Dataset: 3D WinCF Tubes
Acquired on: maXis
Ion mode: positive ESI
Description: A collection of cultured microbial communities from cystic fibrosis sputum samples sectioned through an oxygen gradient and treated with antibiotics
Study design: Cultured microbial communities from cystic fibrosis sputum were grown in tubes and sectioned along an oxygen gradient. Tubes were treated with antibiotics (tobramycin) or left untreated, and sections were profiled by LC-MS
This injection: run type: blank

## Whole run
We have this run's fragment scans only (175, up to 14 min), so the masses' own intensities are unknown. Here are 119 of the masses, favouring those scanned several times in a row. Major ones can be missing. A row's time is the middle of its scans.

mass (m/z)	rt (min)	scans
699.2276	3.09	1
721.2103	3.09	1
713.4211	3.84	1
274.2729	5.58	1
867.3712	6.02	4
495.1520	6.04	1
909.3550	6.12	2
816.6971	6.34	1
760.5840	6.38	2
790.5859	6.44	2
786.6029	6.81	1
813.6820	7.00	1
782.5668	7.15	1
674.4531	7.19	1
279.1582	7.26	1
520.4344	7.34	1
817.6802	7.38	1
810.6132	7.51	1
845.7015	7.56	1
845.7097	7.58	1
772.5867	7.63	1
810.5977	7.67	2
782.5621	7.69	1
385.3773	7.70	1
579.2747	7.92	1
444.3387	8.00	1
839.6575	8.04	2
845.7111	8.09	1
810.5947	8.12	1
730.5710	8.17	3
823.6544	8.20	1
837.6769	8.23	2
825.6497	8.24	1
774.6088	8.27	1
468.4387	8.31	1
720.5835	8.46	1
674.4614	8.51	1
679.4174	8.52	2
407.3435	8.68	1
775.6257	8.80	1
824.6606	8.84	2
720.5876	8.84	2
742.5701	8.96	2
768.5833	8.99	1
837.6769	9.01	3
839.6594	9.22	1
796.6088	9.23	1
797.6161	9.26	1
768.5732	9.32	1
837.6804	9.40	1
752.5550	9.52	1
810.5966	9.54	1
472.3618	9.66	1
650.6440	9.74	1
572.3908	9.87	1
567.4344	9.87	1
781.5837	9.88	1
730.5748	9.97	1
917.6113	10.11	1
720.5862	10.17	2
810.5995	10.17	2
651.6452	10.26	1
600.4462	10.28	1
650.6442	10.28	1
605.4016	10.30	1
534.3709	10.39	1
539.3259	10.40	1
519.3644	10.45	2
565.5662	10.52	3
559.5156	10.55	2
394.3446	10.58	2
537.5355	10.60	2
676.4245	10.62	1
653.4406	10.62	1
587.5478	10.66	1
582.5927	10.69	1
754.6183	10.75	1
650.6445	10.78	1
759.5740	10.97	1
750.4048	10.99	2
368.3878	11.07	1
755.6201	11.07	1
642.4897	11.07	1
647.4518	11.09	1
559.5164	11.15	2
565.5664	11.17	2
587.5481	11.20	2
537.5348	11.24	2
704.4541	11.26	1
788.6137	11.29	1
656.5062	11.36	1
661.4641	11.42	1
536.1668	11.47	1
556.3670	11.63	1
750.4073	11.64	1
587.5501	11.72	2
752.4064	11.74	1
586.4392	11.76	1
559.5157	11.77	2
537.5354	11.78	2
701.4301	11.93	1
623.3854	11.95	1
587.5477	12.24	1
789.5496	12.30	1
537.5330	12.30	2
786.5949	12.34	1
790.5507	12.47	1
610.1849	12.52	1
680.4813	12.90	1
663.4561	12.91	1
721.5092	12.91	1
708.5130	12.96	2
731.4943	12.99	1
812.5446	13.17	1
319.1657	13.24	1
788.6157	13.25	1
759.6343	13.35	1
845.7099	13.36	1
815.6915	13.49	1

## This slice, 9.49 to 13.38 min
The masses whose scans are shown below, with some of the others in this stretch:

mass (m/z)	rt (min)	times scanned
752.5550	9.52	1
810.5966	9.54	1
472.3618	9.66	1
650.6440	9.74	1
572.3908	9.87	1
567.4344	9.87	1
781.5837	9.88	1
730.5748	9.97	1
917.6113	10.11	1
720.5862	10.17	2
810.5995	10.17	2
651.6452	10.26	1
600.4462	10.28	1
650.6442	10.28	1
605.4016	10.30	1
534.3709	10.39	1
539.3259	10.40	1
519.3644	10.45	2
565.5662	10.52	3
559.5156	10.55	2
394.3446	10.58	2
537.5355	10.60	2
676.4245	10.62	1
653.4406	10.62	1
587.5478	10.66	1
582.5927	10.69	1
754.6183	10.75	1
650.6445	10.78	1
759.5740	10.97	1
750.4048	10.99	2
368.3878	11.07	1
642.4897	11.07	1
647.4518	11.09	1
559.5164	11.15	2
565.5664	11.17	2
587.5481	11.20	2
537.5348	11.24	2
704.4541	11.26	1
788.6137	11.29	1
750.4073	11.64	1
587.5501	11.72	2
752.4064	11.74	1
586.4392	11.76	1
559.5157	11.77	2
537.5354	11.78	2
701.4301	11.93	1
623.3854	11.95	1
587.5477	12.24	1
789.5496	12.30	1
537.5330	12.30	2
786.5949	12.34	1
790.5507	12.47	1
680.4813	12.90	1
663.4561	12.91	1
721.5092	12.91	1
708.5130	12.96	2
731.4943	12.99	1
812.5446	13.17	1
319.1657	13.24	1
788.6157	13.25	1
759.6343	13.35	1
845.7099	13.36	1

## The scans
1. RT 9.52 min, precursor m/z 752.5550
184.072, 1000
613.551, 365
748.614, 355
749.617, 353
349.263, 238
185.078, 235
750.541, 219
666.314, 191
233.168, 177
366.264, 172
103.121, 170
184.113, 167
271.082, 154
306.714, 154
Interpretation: Ion formula probably C43H79NO7P+. This scan alone may not settle the call.

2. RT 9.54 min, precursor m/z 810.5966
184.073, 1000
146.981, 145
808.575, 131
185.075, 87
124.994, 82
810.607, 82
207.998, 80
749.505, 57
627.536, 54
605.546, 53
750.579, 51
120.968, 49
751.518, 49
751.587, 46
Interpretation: Likely formula C46H84NO8P ([M+H]+, ion C46H85NO8P+). Likely class: Glycerophospholipids.
Fragment ions: m/z 120.968 C2H2O4P+; m/z 207.998 C5H7NO6P+; m/z 605.546 C39H73O4+; m/z 627.536 C41H71O4+; m/z 750.579 C44H81NO6P+ (C2H4O2 lost); m/z 810.607 C46H85NO8P+ (precursor)

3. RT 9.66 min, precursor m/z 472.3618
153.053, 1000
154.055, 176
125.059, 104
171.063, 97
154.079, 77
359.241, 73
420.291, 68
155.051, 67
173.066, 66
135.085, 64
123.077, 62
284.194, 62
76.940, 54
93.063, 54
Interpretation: Ion formula probably C26H50NO6+.
Fragment ions: m/z 125.059 C7H9O2+; m/z 153.053 C8H9O3+; m/z 171.063 C8H11O4+; m/z 359.241 C19H35O6+

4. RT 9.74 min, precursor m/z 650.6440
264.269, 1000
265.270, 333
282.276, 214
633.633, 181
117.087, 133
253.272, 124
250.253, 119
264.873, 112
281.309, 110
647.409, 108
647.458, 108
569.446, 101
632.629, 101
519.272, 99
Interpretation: Cer 18:1;O2/24:0, C42H83NO3, [M+H]+; ceramide by its class-specific fragments.
Fragment ions: m/z 250.253 C17H32N+; m/z 264.269 C18H34N+; m/z 282.276 C18H36NO+; m/z 632.629 C42H82NO2+ (H2O lost)

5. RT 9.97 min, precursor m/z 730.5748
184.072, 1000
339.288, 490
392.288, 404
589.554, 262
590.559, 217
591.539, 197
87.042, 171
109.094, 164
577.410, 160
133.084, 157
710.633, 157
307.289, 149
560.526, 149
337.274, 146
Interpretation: Ion formula probably C41H81NO7P+. Likely class: Glycerophospholipids.
Fragment ions: m/z 337.274 C21H37O3+; m/z 339.288 C21H39O3+; m/z 392.288 C20H43NO4P+; m/z 589.554 C39H73O3+; m/z 590.559 C35H77NO3P+

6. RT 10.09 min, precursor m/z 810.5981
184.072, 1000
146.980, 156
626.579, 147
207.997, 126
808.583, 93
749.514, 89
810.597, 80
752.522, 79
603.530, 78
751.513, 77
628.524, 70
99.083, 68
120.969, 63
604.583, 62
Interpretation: Likely formula C46H84NO8P ([M+H]+, ion C46H85NO8P+). Likely class: Glycerophospholipids.
Fragment ions: m/z 120.969 C2H2O4P+; m/z 603.530 C39H71O4+; m/z 604.583 C43H74N+; m/z 752.522 C42H75NO8P+ (C4H10 lost); m/z 810.597 C46H85NO8P+ (precursor)

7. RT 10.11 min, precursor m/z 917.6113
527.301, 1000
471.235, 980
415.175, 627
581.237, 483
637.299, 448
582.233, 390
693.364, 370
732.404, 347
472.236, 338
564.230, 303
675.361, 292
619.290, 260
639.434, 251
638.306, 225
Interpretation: Tentatively CC(C)(C)c1cc(CCC(=O)OCC(CO)(COC(=O)CCc2cc(C(C)(C)C)c(O)c(C(C)(C)C)c2)COC(=O)CCc2cc(C(C)(C)C)c(O)c(C(C)(C)C)c2)cc(C(C)(C)C)c1O (C56H84O10, [M+H]+). This scan alone may not settle the call.
Chance of each structure for C56H84O10 [M+H]+: CC(C)(C)c1cc(CCC(=O)OCC(CO)(COC(=O)CCc2cc(C(C)(C)C)c(O)c(C(C)(C)C)c2)COC(=O)CCc2cc(C(C)(C)C)c(O)c(C(C)(C)C)c2)cc(C(C)(C)C)c1O (0.68); something else (0.32)
Fragment ions: m/z 415.175 C23H27O7+; m/z 471.235 C27H35O7+; m/z 527.301 C31H43O7+; m/z 581.237 C32H37O10+; m/z 619.290 C36H43O9+; m/z 637.299 C36H45O10+; m/z 639.434 C43H59O4+; m/z 693.364 C40H53O10+

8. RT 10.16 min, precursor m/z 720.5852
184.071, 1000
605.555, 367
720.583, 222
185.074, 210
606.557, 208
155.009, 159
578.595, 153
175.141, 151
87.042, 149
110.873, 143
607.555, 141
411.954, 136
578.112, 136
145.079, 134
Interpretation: Ion formula probably C40H83NO7P+. This scan alone may not settle the call.

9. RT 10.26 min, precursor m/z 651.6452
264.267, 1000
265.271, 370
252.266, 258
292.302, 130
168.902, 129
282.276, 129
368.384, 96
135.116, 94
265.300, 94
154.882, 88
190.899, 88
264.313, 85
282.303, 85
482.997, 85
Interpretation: Tentatively the lipid Cer 42:1;O2 (C42H83NO3, [M+H]+). What was isolated is the M+1 isotope of that ion.

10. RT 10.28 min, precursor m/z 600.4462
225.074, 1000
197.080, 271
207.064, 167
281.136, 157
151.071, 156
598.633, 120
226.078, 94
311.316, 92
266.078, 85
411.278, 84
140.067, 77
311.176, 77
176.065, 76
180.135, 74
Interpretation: Likely formula C33H58O8 ([M+NH4]+, ion C33H62NO8+). This scan alone may not settle the call.
Fragment ions: m/z 197.080 C10H13O4+; m/z 207.064 C11H11O4+; m/z 225.074 C11H13O5+; m/z 281.136 C15H21O5+; m/z 311.176 C24H23+

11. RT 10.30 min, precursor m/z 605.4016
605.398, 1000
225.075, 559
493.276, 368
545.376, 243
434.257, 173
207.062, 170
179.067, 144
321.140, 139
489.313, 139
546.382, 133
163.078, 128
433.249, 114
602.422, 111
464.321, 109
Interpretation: Comes out with scan 10, and the two masses fit one molecule, C33H58O8, as [M+NH4]+ there and [M+Na]+ here. The ion is then C33H58NaO8+.
Fragment ions: m/z 179.067 C8H12NaO3+; m/z 207.062 C9H12NaO4+; m/z 225.075 C11H13O5+; m/z 489.313 C27H46NaO6+; m/z 493.276 C25H42NaO8+; m/z 545.376 C31H54NaO6+ (C2H4O2 lost); m/z 605.398 C33H58NaO8+ (precursor)

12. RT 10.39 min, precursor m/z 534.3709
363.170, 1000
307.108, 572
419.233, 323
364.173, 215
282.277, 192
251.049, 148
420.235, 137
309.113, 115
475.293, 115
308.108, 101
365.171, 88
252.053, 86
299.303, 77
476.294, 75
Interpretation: Likely formula C31H49O4P ([M+NH4]+, ion C31H53NO4P+).
Chance of each structure for C31H49O4P [M+NH4]+: CC(C)OP(=O)(Oc1ccc(C(C)(C)C)cc1C(C)(C)C)Oc1ccc(C(C)(C)C)cc1C(C)(C)C (in silico) (0.09); CCCOP(=O)(Oc1ccc(C(C)(C)C)cc1C(C)(C)C)Oc1ccc(C(C)(C)C)cc1C(C)(C)C (in silico) (0.07); something else (0.84)
Fragment ions: m/z 282.277 C18H36NO+; m/z 307.108 C16H20O4P+; m/z 363.170 C20H28O4P+; m/z 419.233 C24H36O4P+; m/z 475.293 C28H44O4P+ (C3H9N lost); m/z 476.294 C27H43NO4P+ (C4H10 lost)

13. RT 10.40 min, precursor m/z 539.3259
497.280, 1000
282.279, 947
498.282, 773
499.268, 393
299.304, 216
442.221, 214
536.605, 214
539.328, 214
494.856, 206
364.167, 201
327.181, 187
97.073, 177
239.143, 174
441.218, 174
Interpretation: Comes out with scan 12, and the two masses fit one molecule, C31H49O4P, as [M+NH4]+ there and [M+Na]+ here. The ion is then C31H49NaO4P+.

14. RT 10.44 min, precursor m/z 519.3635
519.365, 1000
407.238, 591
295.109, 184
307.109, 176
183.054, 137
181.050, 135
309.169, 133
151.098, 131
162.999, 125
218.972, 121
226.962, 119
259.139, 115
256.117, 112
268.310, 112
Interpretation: Ion formula probably C29H52NaO6+. This scan alone may not settle the call.

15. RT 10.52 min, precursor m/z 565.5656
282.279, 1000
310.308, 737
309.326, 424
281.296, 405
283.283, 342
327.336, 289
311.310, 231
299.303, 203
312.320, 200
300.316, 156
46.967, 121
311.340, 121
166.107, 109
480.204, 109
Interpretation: [M+H]+ of C36H72N2O2; a weak lead is N-[2-(hexadecanoylamino)ethyl]octadecanamide, CCCCCCCCCCCCCCCCCC(=O)NCCNC(=O)CCCCCCCCCCCCCCC or something close to it.
Fragment ions: m/z 281.296 C18H37N2+; m/z 282.279 C18H36NO+; m/z 299.303 C18H39N2O+; m/z 309.326 C20H41N2+; m/z 310.308 C20H40NO+; m/z 311.340 C20H43N2+; m/z 327.336 C20H43N2O+

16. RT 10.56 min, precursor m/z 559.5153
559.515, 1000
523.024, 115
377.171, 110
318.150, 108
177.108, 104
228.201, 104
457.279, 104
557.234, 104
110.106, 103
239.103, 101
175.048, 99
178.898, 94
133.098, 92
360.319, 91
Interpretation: Ion formula probably C34H68N2NaO2+. Another ion of the same compound would help confirm this.

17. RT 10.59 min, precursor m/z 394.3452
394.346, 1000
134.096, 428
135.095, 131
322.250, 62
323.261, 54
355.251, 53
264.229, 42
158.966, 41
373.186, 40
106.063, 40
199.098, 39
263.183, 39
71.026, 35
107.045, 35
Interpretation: Likely formula C28H43N ([M+H]+, ion C28H44N+). Likely class: Benzene and substituted derivatives.
Fragment ions: m/z 134.096 C9H12N+; m/z 322.250 C23H32N+ (C5H12 lost); m/z 394.346 C28H44N+ (precursor)

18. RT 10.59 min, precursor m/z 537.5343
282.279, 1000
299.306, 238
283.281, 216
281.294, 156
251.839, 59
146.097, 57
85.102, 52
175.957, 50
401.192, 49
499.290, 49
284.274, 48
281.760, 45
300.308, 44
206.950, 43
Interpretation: Ion formula probably C34H69N2O2+. This scan alone may not settle the call.
Chance of each structure for C34H68N2O2 [M+H]+: N-[2-(hexadecanoylamino)ethyl]hexadecanamide, CCCCCCCCCCCCCCCC(=O)NCCNC(=O)CCCCCCCCCCCCCCC (0.24); 2-hexyl-N-[2-(2-hexyldecanoylamino)ethyl]decanamide, CCCCCCCCC(CCCCCC)C(=O)NCCNC(=O)C(CCCCCC)CCCCCCCC (0.03); something else (0.73)
Fragment ions: m/z 85.102 C6H13+; m/z 146.097 C10H12N+; m/z 281.294 C18H37N2+; m/z 282.279 C18H36NO+; m/z 299.306 C18H39N2O+

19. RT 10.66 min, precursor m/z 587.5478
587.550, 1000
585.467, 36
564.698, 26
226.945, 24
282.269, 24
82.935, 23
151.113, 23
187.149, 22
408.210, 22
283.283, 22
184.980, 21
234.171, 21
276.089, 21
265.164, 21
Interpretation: The ion is C36H72N2NaO2+. Another ion of the same compound would help confirm this.

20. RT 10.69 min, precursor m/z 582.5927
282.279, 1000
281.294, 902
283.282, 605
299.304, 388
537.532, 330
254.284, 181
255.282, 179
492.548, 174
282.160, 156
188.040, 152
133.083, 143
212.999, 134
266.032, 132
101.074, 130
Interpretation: The ion is C36H76N3O2+. Another ion of the same compound would help confirm this.

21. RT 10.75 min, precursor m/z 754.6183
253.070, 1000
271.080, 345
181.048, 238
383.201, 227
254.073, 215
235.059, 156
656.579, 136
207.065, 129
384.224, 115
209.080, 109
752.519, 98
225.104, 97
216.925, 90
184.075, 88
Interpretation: Ion formula probably C44H84NO8+.
Fragment ions: m/z 181.048 C9H9O4+; m/z 207.065 C11H11O4+; m/z 209.080 C11H13O4+; m/z 235.059 C12H11O5+; m/z 253.070 C12H13O6+; m/z 271.080 C12H15O7+; m/z 656.579 C39H78NO6+ (C5H6O2 lost)

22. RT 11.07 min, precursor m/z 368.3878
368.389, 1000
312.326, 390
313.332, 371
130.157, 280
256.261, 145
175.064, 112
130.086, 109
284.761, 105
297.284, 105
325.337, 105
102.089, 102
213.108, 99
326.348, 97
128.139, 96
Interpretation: Ion formula probably C24H50NO+.

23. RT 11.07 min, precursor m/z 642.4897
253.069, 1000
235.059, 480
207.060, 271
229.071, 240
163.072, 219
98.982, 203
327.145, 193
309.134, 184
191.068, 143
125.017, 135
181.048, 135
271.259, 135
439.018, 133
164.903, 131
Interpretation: Ion formula probably C36H68NO8+. This scan alone may not settle the call.

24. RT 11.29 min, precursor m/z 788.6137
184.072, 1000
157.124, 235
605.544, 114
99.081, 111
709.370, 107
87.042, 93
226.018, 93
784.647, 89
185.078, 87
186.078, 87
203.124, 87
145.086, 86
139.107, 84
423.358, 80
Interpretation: Level 3: PC 36:1 | C44H86NO8P | [M+H]+. Only the total of carbons and double bonds is known.
Fragment ions: m/z 99.081 C6H11O+; m/z 145.086 C7H13O3+

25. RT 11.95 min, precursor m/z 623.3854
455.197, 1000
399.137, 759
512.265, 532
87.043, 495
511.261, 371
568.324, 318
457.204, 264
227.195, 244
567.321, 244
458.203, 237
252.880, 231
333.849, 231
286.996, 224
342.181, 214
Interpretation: Losses from the precursor: C4H8 to 567.321. Small ions: 87.043 C4H7O2+.

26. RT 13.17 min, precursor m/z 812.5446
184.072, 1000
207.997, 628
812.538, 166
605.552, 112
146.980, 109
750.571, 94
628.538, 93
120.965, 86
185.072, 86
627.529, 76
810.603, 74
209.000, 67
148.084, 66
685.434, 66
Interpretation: Tentatively the lipid PS 38:4 (C44H78NO10P, [M+H]+).
Fragment ions: m/z 605.552 C39H73O4+; m/z 628.538 C37H75NO4P+; m/z 812.538 C44H79NO10P+ (precursor)

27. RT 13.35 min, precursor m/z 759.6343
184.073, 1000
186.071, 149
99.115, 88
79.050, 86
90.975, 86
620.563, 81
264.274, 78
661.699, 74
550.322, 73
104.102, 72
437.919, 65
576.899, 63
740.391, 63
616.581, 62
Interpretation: SM 38:1;O2, C43H87N2O6P, [M+H]+; sphingomyelin by its class-specific fragments.

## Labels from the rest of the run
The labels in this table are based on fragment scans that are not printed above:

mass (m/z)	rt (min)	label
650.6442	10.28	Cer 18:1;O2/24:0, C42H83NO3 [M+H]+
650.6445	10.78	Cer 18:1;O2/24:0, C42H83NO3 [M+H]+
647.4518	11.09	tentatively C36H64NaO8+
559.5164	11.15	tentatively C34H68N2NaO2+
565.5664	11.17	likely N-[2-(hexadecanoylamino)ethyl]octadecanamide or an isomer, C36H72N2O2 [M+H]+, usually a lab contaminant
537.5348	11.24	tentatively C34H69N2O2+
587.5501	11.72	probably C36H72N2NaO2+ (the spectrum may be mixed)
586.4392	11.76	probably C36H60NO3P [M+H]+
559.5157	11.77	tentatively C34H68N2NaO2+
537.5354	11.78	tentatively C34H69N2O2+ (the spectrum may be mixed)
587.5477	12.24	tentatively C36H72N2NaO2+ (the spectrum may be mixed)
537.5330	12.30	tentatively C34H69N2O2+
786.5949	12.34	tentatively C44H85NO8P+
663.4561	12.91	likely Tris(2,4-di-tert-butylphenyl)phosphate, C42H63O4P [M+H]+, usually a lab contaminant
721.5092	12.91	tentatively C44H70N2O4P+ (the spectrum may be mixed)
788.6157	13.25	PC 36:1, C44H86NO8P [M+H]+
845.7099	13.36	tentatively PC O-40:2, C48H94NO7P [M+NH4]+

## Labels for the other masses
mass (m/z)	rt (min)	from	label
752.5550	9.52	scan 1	tentatively C43H79NO7P+
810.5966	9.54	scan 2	probably C46H84NO8P [M+H]+
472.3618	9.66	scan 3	tentatively C26H50NO6+
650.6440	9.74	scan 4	Cer 18:1;O2/24:0, C42H83NO3 [M+H]+
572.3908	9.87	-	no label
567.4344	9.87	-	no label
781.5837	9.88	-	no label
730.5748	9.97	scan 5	tentatively C41H81NO7P+
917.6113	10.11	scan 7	tentatively CC(C)(C)c1cc(CCC(=O)OCC(CO)(COC(=O)CCc2cc(C(C)(C)C)c(O)c(C(C)(C)C)c2)COC(=O)CCc2cc(C(C)(C)C)c(O)c(C(C)(C)C)c2)cc(C(C)(C)C)c1O, C56H84O10 [M+H]+, usually a lab contaminant
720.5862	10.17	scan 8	tentatively C40H83NO7P+
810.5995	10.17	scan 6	probably C46H84NO8P [M+H]+
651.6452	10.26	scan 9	perhaps an isotope peak of C42H84NO3+
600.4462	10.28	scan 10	probably C33H58O8 [M+NH4]+
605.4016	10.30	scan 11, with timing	probably [M+Na]+ of the molecule that gives 600.4462 (C33H58O8)
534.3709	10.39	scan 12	probably C31H49O4P [M+NH4]+
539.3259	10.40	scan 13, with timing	probably [M+Na]+ of the molecule that gives 534.3709 (C31H49O4P)
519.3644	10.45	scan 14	tentatively C29H52NaO6+
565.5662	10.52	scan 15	tentatively N-[2-(hexadecanoylamino)ethyl]octadecanamide or an isomer, C36H72N2O2 [M+H]+, usually a lab contaminant
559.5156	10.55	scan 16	tentatively C34H68N2NaO2+
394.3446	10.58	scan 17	probably C28H43N [M+H]+
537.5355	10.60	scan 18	tentatively C34H69N2O2+
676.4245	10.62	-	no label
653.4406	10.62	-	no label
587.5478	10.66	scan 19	probably C36H72N2NaO2+
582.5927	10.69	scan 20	probably C36H76N3O2+
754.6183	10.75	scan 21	tentatively C44H84NO8+
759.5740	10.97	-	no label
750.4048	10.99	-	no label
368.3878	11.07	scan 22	tentatively C24H50NO+
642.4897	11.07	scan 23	tentatively C36H68NO8+
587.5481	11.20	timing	probably [M+Na]+ of the molecule that gives 565.5664 (likely N-[2-(hexadecanoylamino)ethyl]octadecanamide or an isomer), usually a lab contaminant
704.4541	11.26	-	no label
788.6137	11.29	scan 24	PC 36:1, C44H86NO8P [M+H]+
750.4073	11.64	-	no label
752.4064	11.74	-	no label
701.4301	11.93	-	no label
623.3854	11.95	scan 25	no label
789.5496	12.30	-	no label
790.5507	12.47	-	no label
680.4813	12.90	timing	probably [M+NH4]+ of the molecule that gives 663.4561 (likely Tris(2,4-di-tert-butylphenyl)phosphate), usually a lab contaminant
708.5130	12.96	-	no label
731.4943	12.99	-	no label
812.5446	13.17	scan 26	tentatively PS 38:4, C44H78NO10P [M+H]+
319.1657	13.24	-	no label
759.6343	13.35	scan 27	SM 38:1;O2, C43H87N2O6P [M+H]+

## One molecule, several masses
- At 10.28 min, 2 masses probably come from one molecule, C33H58O8: 600.4462 [M+NH4]+ and 605.4016 [M+Na]+.
- At 10.39 min, 2 masses probably come from one molecule, C31H49O4P: 534.3709 [M+NH4]+ and 539.3259 [M+Na]+.
- At 11.17 min, 2 masses probably come from one molecule, likely N-[2-(hexadecanoylamino)ethyl]octadecanamide or an isomer (C36H72N2O2), usually a lab contaminant: 565.5664 [M+H]+ and 587.5481 [M+Na]+.
- At 12.91 min, 2 masses probably come from one molecule, likely Tris(2,4-di-tert-butylphenyl)phosphate (C42H63O4P), usually a lab contaminant: 663.4561 [M+H]+ and 680.4813 [M+NH4]+.